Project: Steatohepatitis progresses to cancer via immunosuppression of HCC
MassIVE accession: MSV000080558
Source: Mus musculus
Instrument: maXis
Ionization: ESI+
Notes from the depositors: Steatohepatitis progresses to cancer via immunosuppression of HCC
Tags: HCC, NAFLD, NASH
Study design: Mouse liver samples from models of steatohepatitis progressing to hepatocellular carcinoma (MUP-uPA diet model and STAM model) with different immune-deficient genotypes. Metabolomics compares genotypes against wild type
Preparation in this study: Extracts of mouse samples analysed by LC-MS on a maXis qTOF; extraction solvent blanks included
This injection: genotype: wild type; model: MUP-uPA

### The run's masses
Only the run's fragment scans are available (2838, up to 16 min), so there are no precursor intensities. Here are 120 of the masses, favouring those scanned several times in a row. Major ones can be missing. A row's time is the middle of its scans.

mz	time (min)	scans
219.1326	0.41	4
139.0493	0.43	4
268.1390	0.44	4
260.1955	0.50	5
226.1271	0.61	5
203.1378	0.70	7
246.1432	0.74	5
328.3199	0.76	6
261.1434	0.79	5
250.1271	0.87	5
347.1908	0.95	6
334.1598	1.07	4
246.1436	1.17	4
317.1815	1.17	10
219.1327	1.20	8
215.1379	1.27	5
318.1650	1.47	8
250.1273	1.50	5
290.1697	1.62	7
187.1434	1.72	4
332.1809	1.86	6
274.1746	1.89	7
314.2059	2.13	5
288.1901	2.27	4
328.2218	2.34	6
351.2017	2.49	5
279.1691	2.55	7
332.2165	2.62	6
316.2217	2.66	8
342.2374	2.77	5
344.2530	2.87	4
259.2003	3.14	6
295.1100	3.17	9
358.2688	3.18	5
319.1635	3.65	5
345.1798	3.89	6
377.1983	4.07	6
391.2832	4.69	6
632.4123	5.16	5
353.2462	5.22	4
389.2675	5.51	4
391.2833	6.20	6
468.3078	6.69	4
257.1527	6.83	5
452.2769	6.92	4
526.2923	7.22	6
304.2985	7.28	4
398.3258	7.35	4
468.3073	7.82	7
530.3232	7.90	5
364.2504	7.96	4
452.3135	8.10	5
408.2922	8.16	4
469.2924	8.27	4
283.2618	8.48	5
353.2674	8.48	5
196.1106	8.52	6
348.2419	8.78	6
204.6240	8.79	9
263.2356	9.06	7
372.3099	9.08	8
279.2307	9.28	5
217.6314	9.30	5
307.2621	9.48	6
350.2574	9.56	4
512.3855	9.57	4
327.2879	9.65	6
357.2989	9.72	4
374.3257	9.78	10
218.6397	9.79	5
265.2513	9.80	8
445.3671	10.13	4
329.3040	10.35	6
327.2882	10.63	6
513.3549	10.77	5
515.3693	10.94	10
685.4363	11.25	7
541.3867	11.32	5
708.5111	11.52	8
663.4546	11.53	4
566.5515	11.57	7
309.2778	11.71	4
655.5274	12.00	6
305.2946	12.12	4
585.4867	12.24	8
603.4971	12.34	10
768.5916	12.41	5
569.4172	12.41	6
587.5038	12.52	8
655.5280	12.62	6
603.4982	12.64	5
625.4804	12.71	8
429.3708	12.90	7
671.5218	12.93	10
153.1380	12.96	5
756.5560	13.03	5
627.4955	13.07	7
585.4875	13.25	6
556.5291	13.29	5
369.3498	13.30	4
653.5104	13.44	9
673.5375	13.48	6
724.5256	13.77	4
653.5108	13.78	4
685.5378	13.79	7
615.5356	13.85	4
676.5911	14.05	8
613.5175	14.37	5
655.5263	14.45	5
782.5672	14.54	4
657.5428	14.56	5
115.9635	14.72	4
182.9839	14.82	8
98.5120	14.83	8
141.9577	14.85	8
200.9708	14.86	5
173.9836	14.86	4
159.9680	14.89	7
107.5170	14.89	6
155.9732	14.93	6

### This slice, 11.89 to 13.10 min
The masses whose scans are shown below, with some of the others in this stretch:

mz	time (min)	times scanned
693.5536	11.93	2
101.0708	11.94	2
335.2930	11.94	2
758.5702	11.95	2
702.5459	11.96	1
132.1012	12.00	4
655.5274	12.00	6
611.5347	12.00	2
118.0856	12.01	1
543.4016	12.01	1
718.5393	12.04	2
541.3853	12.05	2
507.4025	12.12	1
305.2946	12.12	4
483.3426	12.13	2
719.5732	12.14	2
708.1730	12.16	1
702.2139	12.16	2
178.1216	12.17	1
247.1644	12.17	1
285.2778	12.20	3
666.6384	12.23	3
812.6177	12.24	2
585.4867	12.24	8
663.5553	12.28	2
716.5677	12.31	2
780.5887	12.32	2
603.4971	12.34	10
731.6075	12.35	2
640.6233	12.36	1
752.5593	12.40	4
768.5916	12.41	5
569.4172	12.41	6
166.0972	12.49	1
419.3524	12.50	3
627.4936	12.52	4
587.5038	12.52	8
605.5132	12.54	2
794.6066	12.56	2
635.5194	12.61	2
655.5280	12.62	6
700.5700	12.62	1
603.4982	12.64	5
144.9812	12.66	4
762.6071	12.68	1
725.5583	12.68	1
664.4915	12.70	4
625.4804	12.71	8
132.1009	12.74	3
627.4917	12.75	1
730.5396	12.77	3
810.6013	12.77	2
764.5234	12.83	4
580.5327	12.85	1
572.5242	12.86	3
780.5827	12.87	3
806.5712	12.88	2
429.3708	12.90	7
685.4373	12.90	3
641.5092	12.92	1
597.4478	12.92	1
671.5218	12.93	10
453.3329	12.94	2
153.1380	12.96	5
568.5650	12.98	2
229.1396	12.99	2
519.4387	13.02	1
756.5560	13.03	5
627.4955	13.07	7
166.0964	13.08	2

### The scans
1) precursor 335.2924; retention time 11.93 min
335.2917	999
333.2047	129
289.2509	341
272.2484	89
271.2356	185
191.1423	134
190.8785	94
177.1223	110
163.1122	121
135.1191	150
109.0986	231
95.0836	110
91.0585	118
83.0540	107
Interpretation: A weak lead: FA 20:3 ethyl ester, C22H38O2, [M+H]+.

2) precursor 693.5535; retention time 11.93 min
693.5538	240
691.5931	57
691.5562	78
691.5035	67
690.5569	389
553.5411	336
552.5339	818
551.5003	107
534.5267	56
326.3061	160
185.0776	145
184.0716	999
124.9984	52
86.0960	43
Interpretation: Ion formula probably C37H78N2O7P+.
Peak assignments: 86.0960 C5H12N+; 184.0716 C5H15NO4P+; 326.3061 C20H40NO2+; 552.5339 C35H70NO3+; 693.5538 C37H78N2O7P+ (precursor)

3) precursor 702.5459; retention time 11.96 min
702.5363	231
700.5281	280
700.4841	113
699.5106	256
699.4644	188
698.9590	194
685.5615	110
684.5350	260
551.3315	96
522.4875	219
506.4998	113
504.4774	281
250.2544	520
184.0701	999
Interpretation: Losses from the precursor: H2O to 684.5350, C6H12O6 to 522.4875. No formula scored well. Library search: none.

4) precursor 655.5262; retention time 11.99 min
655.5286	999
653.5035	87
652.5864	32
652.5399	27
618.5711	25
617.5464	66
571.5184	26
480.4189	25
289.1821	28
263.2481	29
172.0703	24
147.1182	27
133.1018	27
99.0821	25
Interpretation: Ion formula probably C42H71O5+. Another ion of the same compound would help confirm this.

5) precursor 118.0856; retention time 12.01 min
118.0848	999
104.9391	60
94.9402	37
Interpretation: Ion formula probably C5H12NO2+.

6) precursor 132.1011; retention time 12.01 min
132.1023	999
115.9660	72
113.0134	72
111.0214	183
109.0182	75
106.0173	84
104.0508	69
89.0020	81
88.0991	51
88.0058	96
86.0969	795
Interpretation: Tentatively Leucine, CC(C)CC(N)C(=O)O or a related isomer (C6H13NO2, [M+H]+). This scan alone may not settle the call.
Peak assignments: 86.0969 C5H12N+ (CH2O2 lost); 132.1023 C6H14NO2+ (precursor)

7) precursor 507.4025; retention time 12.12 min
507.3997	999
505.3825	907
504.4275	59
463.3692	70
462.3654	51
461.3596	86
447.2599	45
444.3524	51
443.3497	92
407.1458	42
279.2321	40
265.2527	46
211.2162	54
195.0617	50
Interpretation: Ion formula probably C31H55O5+.

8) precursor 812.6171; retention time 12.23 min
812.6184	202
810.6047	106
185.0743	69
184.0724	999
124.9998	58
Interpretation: PC 38:3, C46H86NO8P, [M+H]+; phosphatidylcholine by its class-specific fragments.
Peak assignments: 124.9998 C2H6O4P+; 184.0724 C5H15NO4P+; 812.6184 C46H87NO8P+ (precursor)

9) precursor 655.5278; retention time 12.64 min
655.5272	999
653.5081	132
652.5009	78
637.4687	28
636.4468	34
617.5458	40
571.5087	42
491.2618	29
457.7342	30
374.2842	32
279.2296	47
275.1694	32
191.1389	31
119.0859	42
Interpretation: By mass alone: 119.0859 C9H11+. No formula scored well. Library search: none.

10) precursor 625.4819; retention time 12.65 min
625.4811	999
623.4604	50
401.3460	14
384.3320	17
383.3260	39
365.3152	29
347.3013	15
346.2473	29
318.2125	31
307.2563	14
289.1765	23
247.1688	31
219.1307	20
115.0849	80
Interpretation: Ion formula probably C40H65O5+. This scan alone may not settle the call.

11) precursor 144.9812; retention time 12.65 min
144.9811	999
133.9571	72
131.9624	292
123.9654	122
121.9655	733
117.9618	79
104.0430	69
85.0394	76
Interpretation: Likely inorganic or metal-containing ion.

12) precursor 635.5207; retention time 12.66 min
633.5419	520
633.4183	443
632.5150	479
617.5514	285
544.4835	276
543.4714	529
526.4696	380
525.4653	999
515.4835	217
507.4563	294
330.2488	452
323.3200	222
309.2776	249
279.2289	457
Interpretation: Composition C39H71O6+; not identified further. This scan alone may not settle the call.

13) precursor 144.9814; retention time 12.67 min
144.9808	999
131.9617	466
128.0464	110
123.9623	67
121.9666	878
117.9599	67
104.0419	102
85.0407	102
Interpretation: Likely inorganic or metal-containing ion.

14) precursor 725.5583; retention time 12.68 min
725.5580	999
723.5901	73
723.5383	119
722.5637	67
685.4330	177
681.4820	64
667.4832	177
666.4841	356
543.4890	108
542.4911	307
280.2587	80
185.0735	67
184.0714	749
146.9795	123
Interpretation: A weak lead: SM 36:4;O2, C41H77N2O6P, [M+H]+.
Peak assignments: 184.0714 C5H15NO4P+; 542.4911 C36H64NO2+; 666.4841 C38H69NO6P+ (C3H9N lost); 667.4832 C37H68N2O6P+ (C4H10 lost); 725.5580 C41H78N2O6P+ (precursor)

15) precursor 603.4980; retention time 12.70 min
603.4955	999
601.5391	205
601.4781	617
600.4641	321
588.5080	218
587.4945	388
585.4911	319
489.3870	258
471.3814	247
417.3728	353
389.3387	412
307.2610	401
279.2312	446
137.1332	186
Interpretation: Ion formula probably C38H67O5+.

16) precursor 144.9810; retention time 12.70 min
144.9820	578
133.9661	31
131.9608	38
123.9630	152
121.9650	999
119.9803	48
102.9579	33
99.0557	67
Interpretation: Likely inorganic or metal-containing ion.

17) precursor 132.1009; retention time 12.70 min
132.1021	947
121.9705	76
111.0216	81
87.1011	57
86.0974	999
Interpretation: [M+H]+ of C6H13NO2; probably Leucine, CC(C)CC(N)C(=O)O or a near isomer. Class: Carboxylic acids and derivatives.
Peak assignments: 86.0974 C5H12N+ (CH2O2 lost); 132.1021 C6H14NO2+ (precursor)

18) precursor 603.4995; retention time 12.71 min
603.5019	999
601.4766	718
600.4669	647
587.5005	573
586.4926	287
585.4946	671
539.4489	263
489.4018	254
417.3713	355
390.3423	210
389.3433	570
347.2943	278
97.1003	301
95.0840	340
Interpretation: Ion formula probably C38H67O5+. This scan alone may not settle the call.

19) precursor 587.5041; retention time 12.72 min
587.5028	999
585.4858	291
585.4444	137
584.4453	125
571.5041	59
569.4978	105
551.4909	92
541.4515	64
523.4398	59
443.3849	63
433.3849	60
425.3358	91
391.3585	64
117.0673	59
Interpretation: Ion formula probably C38H67O4+. This scan alone may not settle the call.

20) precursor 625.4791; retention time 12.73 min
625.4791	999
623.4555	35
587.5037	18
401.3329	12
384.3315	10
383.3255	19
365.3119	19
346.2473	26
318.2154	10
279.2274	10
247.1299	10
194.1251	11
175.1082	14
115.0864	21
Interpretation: Ion formula probably C40H65O5+. This scan alone may not settle the call.

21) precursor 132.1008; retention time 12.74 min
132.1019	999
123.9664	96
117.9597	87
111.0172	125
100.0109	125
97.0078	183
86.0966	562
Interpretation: Composition C6H14NO2+; not identified further. This scan alone may not settle the call.

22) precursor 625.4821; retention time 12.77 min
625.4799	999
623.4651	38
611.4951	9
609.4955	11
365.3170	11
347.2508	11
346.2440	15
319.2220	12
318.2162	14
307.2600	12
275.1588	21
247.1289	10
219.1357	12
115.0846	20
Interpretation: Ion formula probably C40H65O5+. This scan alone may not settle the call.

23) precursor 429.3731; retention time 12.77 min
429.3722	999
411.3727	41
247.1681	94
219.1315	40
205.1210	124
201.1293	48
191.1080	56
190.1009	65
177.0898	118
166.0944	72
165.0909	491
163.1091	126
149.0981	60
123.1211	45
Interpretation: Composition C29H49O2+; not identified further. This scan alone may not settle the call.
Peak assignments: 165.0909 C10H13O2+; 177.0898 C11H13O2+; 205.1210 C13H17O2+; 247.1681 C16H23O2+; 429.3722 C29H49O2+ (precursor)

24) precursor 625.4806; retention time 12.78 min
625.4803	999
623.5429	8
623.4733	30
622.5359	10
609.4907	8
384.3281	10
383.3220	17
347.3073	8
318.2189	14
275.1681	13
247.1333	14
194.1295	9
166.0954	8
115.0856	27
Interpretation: Ion formula probably C40H65O5+. This scan alone may not settle the call.

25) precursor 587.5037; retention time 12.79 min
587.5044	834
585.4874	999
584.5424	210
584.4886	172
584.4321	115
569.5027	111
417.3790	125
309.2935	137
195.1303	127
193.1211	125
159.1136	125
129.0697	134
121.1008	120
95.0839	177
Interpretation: Ion formula probably C38H67O4+. This scan alone may not settle the call.

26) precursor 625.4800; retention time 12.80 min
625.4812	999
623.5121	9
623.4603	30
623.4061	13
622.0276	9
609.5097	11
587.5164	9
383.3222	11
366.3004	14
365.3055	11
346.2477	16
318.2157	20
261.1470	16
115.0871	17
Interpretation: Ion formula probably C40H65O5+. This scan alone may not settle the call.

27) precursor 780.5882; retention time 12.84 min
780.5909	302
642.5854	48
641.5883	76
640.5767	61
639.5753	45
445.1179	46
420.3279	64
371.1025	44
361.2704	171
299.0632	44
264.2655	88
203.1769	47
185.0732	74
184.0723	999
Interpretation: Ion formula probably C45H83NO7P+. Class: Glycerophospholipids.
Peak assignments: 184.0723 C5H15NO4P+; 203.1769 C15H23+; 264.2655 C18H34N+; 361.2704 C23H37O3+; 640.5767 C39H79NO3P+; 641.5883 C43H77O3+; 780.5909 C45H83NO7P+ (precursor)

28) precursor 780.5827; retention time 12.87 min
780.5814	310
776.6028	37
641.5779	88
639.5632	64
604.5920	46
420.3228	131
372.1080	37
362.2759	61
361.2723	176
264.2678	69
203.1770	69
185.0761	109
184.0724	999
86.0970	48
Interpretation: Ion formula probably C45H83NO7P+.
Peak assignments: 86.0970 C5H12N+; 184.0724 C5H15NO4P+; 203.1770 C15H23+; 264.2678 C18H34N+; 361.2723 C23H37O3+; 780.5814 C45H83NO7P+ (precursor)

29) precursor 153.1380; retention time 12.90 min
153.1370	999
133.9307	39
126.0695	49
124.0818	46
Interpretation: Ion formula probably C9H17N2+. This scan alone may not settle the call.

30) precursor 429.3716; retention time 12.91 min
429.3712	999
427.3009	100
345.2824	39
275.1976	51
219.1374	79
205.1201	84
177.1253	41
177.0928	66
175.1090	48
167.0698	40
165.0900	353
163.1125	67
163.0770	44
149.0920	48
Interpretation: Ion formula probably C29H49O2+.
Peak assignments: 163.1125 C11H15O+; 165.0900 C10H13O2+; 177.1253 C12H17O+; 205.1201 C13H17O2+; 219.1374 C14H19O2+; 275.1976 C18H27O2+; 429.3712 C29H49O2+ (precursor)

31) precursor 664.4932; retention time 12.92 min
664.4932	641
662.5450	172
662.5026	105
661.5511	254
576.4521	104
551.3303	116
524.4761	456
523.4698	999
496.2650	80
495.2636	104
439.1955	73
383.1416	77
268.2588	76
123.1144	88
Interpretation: Ion formula probably C35H71NO8P+.
Peak assignments: 523.4698 C33H63O4+; 664.4932 C35H71NO8P+ (precursor)

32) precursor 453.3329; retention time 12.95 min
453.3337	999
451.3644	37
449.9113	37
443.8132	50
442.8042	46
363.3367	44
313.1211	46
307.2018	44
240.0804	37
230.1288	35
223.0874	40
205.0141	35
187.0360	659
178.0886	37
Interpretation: Ion formula probably C30H45O3+. This scan alone may not settle the call.

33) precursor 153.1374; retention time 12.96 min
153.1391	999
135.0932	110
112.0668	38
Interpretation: Ion formula probably C9H17N2+. This scan alone may not settle the call.

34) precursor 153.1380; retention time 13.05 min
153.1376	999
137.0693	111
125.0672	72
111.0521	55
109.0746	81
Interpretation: Ion formula probably C9H17N2+. This scan alone may not settle the call.

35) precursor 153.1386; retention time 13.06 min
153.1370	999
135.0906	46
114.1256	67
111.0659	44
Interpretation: Composition C9H17N2+; not identified further. This scan alone may not settle the call.

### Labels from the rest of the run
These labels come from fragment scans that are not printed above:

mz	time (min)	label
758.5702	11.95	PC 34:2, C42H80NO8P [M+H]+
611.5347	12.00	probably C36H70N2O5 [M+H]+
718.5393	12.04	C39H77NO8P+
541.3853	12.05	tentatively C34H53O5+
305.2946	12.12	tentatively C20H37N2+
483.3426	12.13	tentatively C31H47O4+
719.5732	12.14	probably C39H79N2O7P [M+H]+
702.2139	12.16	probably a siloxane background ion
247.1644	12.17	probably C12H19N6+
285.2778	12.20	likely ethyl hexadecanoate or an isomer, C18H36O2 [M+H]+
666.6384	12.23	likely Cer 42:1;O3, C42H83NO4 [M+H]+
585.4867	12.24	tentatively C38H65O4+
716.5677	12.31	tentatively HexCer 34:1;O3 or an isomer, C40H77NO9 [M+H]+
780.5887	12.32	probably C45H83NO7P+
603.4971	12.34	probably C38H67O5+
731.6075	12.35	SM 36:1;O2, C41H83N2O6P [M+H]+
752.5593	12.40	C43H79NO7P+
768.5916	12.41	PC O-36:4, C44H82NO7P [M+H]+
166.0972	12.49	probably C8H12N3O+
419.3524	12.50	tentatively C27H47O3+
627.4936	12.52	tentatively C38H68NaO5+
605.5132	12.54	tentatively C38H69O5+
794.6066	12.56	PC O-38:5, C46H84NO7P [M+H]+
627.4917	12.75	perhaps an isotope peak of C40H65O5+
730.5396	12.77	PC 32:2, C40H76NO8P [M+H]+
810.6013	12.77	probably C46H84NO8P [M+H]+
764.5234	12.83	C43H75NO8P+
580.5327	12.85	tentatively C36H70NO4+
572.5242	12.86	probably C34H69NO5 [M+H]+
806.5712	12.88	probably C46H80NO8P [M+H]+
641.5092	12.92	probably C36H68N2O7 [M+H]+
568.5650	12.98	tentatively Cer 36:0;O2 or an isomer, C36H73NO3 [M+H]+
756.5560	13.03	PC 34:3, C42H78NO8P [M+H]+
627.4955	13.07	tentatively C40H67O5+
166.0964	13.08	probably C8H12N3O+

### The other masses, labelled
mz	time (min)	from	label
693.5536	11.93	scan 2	tentatively C37H78N2O7P+
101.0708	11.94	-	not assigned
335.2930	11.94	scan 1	tentatively FA 20:3 ethyl ester, C22H38O2 [M+H]+
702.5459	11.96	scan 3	not assigned
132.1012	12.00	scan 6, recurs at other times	tentatively Leucine or an isomer, C6H13NO2 [M+H]+ (perhaps background, or a peak's tail)
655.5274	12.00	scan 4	tentatively C42H71O5+
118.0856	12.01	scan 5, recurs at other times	tentatively C5H12NO2+ (perhaps background, or a peak's tail)
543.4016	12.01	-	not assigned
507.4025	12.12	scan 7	tentatively C31H55O5+
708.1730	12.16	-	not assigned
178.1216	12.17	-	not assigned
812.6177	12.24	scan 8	PC 38:3, C46H86NO8P [M+H]+
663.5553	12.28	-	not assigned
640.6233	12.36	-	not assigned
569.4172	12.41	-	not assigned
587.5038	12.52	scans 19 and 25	tentatively C38H67O4+
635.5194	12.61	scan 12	probably C39H71O6+
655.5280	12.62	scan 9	not assigned
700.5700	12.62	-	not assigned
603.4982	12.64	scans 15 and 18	tentatively C38H67O5+
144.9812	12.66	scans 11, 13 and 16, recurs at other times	probably an inorganic or metal-containing ion (perhaps background, or a peak's tail)
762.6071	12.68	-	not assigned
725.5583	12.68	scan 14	tentatively SM 36:4;O2, C41H77N2O6P [M+H]+
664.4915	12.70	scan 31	tentatively C35H71NO8P+
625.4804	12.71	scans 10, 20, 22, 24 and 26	tentatively C40H65O5+
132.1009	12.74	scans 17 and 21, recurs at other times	likely Leucine or an isomer, C6H13NO2 [M+H]+ (perhaps background, or a peak's tail)
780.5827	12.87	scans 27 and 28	tentatively C45H83NO7P+
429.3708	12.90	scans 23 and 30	probably C29H49O2+
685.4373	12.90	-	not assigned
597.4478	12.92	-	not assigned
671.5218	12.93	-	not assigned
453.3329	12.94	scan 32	tentatively C30H45O3+
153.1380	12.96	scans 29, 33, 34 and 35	tentatively C9H17N2+
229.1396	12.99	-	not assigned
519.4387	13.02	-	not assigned